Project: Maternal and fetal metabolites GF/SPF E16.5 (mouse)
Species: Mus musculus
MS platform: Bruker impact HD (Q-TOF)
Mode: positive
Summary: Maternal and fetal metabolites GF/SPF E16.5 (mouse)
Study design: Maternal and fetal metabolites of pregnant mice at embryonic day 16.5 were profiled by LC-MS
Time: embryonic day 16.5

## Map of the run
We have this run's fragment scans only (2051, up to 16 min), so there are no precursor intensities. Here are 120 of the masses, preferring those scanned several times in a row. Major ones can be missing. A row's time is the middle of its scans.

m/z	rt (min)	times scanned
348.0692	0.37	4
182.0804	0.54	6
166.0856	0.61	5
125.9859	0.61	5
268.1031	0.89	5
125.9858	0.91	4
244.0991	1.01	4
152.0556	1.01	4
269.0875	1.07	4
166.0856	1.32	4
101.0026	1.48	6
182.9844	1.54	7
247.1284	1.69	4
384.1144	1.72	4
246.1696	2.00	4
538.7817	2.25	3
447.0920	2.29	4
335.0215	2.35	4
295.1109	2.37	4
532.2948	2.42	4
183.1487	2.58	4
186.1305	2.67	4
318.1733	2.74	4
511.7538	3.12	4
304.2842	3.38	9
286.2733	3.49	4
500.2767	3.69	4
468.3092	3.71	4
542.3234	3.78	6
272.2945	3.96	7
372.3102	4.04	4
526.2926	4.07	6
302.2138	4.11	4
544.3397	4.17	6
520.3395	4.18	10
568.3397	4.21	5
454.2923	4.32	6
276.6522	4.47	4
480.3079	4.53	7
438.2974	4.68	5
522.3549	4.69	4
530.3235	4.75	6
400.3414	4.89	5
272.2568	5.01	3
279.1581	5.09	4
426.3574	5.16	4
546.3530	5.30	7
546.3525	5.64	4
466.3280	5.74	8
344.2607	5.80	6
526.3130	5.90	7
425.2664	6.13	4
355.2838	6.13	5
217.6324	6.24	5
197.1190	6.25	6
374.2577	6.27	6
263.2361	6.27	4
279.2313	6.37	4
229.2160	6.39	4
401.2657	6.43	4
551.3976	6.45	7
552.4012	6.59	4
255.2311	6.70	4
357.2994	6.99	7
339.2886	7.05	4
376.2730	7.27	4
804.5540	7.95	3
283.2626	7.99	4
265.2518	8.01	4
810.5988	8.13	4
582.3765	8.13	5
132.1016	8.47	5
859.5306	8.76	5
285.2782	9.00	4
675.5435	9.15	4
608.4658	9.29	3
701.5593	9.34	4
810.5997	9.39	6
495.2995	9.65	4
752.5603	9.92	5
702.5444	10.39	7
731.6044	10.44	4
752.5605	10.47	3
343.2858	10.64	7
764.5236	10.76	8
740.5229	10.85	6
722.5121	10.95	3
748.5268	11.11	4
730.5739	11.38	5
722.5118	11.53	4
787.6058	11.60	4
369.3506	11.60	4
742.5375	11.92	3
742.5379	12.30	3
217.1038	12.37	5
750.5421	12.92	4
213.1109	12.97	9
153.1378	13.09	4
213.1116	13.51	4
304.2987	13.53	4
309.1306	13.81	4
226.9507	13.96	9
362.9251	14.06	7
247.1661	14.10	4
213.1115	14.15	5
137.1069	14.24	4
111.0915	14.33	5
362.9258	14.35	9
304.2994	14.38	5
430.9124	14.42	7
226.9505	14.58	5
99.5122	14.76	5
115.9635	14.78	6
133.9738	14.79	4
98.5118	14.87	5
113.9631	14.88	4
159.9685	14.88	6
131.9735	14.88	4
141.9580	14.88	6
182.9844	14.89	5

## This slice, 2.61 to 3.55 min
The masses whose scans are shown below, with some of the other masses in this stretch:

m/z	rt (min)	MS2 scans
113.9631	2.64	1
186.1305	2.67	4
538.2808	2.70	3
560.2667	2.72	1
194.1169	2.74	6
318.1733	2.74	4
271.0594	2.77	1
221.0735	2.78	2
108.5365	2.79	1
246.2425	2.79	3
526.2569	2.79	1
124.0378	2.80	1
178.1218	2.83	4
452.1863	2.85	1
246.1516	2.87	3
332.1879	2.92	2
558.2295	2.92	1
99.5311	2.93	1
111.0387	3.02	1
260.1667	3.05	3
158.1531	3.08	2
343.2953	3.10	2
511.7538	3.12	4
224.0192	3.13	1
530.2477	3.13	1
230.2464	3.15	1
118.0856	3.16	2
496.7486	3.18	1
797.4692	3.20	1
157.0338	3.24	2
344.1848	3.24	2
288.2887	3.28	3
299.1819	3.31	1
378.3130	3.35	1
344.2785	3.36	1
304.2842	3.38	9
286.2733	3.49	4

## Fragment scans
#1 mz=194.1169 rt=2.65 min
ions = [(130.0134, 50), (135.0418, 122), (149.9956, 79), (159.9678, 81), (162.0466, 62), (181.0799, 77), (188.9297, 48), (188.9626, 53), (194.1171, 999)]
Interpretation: Best ion formula, uncertain: C11H16NO2+.

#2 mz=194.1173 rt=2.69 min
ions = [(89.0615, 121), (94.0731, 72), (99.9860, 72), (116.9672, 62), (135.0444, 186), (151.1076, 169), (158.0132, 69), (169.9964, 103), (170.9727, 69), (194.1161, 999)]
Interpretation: Best ion formula, uncertain: C11H16NO2+.

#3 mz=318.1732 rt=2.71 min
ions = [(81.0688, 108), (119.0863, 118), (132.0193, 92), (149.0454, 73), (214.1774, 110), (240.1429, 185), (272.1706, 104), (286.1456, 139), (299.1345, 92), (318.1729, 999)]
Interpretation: Mass differences fit CH4O to 286.1456. No confident formula. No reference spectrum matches.

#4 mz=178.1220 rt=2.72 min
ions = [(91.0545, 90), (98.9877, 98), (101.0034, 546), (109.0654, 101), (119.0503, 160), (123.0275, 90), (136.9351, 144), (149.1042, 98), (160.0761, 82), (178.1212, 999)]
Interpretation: Best ion formula, uncertain: C11H16NO+.

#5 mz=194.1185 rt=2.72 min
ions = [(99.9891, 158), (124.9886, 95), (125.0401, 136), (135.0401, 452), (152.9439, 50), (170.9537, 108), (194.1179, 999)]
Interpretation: Best ion formula, uncertain: C11H16NO2+. A better scan would help confirm this.

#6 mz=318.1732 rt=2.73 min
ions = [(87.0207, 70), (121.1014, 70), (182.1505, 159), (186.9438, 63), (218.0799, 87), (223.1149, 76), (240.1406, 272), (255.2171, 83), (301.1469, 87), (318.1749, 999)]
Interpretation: Mass differences fit NH3 to 301.1469. Fragments with one fitting formula: 121.1014 C9H13+. No confident formula. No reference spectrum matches.

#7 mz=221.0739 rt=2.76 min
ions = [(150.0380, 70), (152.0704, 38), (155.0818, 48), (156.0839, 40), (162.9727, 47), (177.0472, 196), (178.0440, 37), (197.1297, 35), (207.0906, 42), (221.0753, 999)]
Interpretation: Tentatively 2-(4-Morpholinyl)benzothiazole, c1ccc2sc(N3CCOCC3)nc2c1 (C11H12N2OS, [M+H]+).

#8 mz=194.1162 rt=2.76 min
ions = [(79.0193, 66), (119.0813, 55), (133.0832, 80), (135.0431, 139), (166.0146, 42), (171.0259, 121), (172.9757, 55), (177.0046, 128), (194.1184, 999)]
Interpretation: Best ion formula, uncertain: C11H16NO2+. A better scan would help confirm this.

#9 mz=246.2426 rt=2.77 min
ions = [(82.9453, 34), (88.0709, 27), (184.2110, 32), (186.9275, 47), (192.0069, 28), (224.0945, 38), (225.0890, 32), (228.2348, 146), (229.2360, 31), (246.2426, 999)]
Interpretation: Best ion formula, uncertain: C14H32NO2+.

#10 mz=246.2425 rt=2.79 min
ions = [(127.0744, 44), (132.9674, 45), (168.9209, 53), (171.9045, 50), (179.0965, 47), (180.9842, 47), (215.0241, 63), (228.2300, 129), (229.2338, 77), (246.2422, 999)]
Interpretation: Ion formula C14H32NO2+; adduct and structure open.

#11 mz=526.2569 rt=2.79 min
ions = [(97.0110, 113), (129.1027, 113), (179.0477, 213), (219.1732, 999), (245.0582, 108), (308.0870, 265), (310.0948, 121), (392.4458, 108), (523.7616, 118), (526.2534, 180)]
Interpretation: Best ion formula, uncertain: C25H40N3O7S+. (p = 0.59). Likely class: Carboxylic acids and derivatives.
Annotated peaks: 97.0110 C5H5S+; 129.1027 C6H13N2O+; 219.1732 C15H23O+; 308.0870 C13H14N3O6+; 310.0948 C11H20NO7S+; 526.2534 C25H40N3O7S+ (precursor)
Structure candidates for C25H39N3O7S [M+H]+, most likely first: 0.14 CC(C)(C)c1cc(CSCC(NC(=O)CCC(N)C(=O)O)C(=O)NCC(=O)O)cc(C(C)(C)C)c1O; 0.86 other

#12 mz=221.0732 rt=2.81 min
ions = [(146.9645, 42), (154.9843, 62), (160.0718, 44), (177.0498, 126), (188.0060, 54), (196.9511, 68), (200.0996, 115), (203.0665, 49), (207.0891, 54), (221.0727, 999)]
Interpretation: Ion formula C11H13N2OS+; adduct and structure open. A better scan would help confirm this.

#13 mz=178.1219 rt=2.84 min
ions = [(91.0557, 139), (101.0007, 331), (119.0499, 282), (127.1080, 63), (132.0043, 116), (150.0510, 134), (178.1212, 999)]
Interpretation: Best ion formula, uncertain: C11H16NO+. A better scan would help confirm this.

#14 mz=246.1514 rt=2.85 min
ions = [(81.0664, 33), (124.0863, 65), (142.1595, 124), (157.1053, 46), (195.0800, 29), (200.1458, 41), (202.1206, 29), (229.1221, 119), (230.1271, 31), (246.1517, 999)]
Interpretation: Best ion formula, uncertain: C12H24NO2S+.

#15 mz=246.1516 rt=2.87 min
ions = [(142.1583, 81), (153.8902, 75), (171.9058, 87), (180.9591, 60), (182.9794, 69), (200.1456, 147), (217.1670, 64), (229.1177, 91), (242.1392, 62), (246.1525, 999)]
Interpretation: Best ion formula, uncertain: C12H24NO2S+.

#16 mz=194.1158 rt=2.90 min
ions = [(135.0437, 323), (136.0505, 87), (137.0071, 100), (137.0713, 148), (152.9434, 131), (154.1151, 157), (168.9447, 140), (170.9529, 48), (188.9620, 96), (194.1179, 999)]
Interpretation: Best ion formula, uncertain: C11H16NO2+. A better scan would help confirm this.

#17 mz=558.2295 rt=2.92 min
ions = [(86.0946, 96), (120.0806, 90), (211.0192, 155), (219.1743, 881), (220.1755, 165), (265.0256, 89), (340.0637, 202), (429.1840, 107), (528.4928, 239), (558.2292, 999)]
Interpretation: Mass differences fit C5H7NO3 to 429.1840. Fragments with one fitting formula: 120.0806 C8H10N+. No confident formula. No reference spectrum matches.

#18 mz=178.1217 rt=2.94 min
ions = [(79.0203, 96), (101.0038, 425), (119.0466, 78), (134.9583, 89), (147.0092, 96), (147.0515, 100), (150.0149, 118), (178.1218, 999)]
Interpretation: Best ion formula, uncertain: C11H16NO+. A better scan would help confirm this.

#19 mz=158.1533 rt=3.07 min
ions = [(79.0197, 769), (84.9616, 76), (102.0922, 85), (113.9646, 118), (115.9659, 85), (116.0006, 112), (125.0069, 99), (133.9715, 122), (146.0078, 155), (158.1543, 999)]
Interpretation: Best ion formula, uncertain: C9H20NO+. A better scan would help confirm this. Some main peaks are unassigned, so the spectrum may be mixed.

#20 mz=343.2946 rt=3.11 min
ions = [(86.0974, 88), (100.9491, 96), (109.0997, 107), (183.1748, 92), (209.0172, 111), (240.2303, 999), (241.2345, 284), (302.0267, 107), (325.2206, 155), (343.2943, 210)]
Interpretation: Ion formula C19H39N2O3+; adduct and structure open. (p = 0.97). Likely class: Carboxylic acids and derivatives.
Annotated peaks: 109.0997 C8H13+; 183.1748 C12H23O+ loss of C7H16N2O2; 240.2303 C15H30NO+ loss of C4H9NO2; 343.2943 C19H39N2O3+ (precursor)

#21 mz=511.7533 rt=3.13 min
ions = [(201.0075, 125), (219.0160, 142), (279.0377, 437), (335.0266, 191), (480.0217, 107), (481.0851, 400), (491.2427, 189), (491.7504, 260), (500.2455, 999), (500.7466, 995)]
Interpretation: No confident formula. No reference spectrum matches.

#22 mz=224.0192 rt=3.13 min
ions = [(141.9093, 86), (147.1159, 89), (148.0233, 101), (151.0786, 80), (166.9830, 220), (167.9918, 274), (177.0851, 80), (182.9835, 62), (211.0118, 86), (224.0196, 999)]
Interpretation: Best ion formula, uncertain: C10H10NOS2+. The call may need more than this one scan.

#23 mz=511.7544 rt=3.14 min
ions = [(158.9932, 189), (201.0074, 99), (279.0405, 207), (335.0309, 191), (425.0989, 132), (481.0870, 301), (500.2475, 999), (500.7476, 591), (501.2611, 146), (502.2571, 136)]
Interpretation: No confident formula. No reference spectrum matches.

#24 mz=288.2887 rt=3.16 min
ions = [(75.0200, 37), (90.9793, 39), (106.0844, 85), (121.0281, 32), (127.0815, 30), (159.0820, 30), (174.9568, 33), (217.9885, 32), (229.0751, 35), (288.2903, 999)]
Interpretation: Best ion formula, uncertain: C17H38NO2+.

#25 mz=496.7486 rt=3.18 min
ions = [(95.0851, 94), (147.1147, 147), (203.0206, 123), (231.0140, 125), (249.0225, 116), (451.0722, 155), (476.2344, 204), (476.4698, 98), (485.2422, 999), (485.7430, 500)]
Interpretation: Fragments with one fitting formula: 95.0851 C7H11+. No confident formula. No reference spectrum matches.

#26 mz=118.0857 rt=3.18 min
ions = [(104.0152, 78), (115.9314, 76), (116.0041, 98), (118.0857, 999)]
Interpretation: Best ion formula, uncertain: C5H12NO2+.

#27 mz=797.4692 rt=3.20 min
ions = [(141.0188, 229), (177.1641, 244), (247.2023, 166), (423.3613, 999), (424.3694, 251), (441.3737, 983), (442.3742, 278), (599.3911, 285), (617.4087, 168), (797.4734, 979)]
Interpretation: Mass differences fit C6H12O6 to 617.4087. Fragments with one fitting formula: 141.0188 C6H5O4+. No confident formula. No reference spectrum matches.

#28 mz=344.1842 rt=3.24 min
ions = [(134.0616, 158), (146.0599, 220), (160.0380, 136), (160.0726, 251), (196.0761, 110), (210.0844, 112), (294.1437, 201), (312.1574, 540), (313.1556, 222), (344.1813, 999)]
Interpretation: Best ion formula, uncertain: C20H26NO4+.

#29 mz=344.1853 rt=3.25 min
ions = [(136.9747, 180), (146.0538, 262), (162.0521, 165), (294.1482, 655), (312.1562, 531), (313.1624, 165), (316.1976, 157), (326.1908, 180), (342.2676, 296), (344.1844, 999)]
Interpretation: Ion formula C20H26NO4+; adduct and structure open.

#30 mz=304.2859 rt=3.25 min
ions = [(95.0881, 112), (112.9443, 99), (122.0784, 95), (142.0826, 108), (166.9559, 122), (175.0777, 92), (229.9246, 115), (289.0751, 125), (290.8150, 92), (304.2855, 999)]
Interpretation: Best ion formula, uncertain: C17H38NO3+. A better scan would help confirm this.

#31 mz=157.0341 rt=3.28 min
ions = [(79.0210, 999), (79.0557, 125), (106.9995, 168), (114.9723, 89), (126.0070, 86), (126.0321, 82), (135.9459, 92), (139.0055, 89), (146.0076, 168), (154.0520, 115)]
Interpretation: Best ion formula, uncertain: C4H13O2S2+. The call may need more than this one scan. (p = 0.69).
Annotated peaks: 79.0210 C2H7OS+ loss of C2H6OS

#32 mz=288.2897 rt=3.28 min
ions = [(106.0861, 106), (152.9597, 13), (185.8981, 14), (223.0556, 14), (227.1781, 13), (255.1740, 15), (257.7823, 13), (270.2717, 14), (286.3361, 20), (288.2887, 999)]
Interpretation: Ion C17H38NO2+, likely [M+H]+ of C17H37NO2; structure open.

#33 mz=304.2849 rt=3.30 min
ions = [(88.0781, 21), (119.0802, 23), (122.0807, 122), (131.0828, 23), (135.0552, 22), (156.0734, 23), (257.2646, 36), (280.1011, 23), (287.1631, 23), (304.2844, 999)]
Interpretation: Best ion formula, uncertain: C17H38NO3+. A better scan would help confirm this.

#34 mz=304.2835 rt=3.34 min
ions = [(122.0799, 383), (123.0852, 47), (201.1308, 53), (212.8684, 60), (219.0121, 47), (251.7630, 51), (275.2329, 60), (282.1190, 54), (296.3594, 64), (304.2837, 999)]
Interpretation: Best ion formula, uncertain: C17H38NO3+.

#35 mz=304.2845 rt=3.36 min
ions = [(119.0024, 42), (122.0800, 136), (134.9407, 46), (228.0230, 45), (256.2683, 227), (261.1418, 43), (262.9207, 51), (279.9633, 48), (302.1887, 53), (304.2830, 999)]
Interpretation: Best ion formula, uncertain: C17H38NO3+. A better scan would help confirm this.

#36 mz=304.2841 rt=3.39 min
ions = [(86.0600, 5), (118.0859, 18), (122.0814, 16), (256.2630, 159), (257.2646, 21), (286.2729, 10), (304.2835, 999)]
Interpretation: [M+H]+ of C17H37NO3; a weak lead is N,N-bis(2-hydroxyethyl)tridecan-1-amine oxide, CCCCCCCCCCCCC[N+]([O-])(CCO)CCO or something close to it. (p = 0.52). Likely class: Organonitrogen compounds.
Annotated peaks: 118.0859 C5H12NO2+ loss of C12H26O; 122.0814 C4H12NO3+ loss of C13H26; 256.2630 C16H34NO+ loss of CH4O2; 286.2729 C17H36NO2+ loss of H2O; 304.2835 C17H38NO3+ (precursor)
Structure candidates for C17H37NO3 [M+H]+, most likely first: 0.49 N,N-bis(2-hydroxyethyl)tridecan-1-amine oxide, CCCCCCCCCCCCC[N+]([O-])(CCO)CCO; 0.51 other

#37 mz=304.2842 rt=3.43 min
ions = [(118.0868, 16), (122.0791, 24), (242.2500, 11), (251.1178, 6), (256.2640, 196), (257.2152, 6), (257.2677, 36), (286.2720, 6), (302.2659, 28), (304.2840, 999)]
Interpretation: [M+H]+ of C17H37NO3; a weak lead is N,N-bis(2-hydroxyethyl)tridecan-1-amine oxide, CCCCCCCCCCCCC[N+]([O-])(CCO)CCO or something close to it. (p = 0.52). Likely class: Organonitrogen compounds.
Annotated peaks: 118.0868 C5H12NO2+ loss of C12H26O; 256.2640 C16H34NO+ loss of CH4O2; 304.2840 C17H38NO3+ (precursor)
Structure candidates for C17H37NO3 [M+H]+, most likely first: 0.48 N,N-bis(2-hydroxyethyl)tridecan-1-amine oxide, CCCCCCCCCCCCC[N+]([O-])(CCO)CCO; 0.52 other

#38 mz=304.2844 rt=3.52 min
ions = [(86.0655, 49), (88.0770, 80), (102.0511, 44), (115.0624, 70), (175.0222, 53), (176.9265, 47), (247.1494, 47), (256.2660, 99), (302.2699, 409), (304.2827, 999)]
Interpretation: Best ion formula, uncertain: C17H38NO3+.

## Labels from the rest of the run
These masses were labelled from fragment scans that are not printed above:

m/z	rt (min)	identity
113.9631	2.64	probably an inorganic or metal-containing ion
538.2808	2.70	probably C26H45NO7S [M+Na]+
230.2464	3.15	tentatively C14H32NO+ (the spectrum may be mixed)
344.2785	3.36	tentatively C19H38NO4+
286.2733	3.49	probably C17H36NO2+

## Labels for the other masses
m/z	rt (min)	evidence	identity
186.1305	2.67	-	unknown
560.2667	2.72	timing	probably [M+2Na-H]+ of the molecule that gives 538.2808 (C26H45NO7S)
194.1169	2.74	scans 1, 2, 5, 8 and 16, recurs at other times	tentatively C11H16NO2+ (perhaps background, or a peak's tail)
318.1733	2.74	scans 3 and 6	unknown
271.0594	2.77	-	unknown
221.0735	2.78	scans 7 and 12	tentatively 2-(4-Morpholinyl)benzothiazole, C11H12N2OS [M+H]+, usually a lab contaminant
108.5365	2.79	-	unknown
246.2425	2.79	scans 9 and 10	tentatively C14H32NO2+
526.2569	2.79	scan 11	tentatively C25H40N3O7S+
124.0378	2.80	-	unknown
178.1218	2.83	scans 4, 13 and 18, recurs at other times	tentatively C11H16NO+ (perhaps background, or a peak's tail)
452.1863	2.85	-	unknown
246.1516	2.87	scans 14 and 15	tentatively C12H24NO2S+
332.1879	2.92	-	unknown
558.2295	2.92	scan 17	unknown
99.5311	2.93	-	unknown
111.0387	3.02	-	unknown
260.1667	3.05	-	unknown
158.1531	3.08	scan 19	tentatively C9H20NO+ (the spectrum may be mixed)
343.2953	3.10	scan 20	C19H39N2O3+
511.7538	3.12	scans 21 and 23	unknown
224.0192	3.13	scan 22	tentatively C10H10NOS2+
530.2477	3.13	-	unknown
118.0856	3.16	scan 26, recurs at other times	tentatively C5H12NO2+ (perhaps background, or a peak's tail)
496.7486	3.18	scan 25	unknown
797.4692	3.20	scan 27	unknown
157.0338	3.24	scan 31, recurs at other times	tentatively C4H13O2S2+ (perhaps background, or a peak's tail)
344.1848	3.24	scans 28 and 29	tentatively C20H26NO4+
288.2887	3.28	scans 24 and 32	probably C17H37NO2 [M+H]+
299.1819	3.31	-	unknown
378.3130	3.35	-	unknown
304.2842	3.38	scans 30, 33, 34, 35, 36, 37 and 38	tentatively N,N-bis(2-hydroxyethyl)tridecan-1-amine oxide or an isomer, C17H37NO3 [M+H]+, usually a lab contaminant

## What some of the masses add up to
- At 2.70 min, 2 masses probably come from one molecule, C26H45NO7S: 538.2808 [M+Na]+ and 560.2667 [M+2Na-H]+.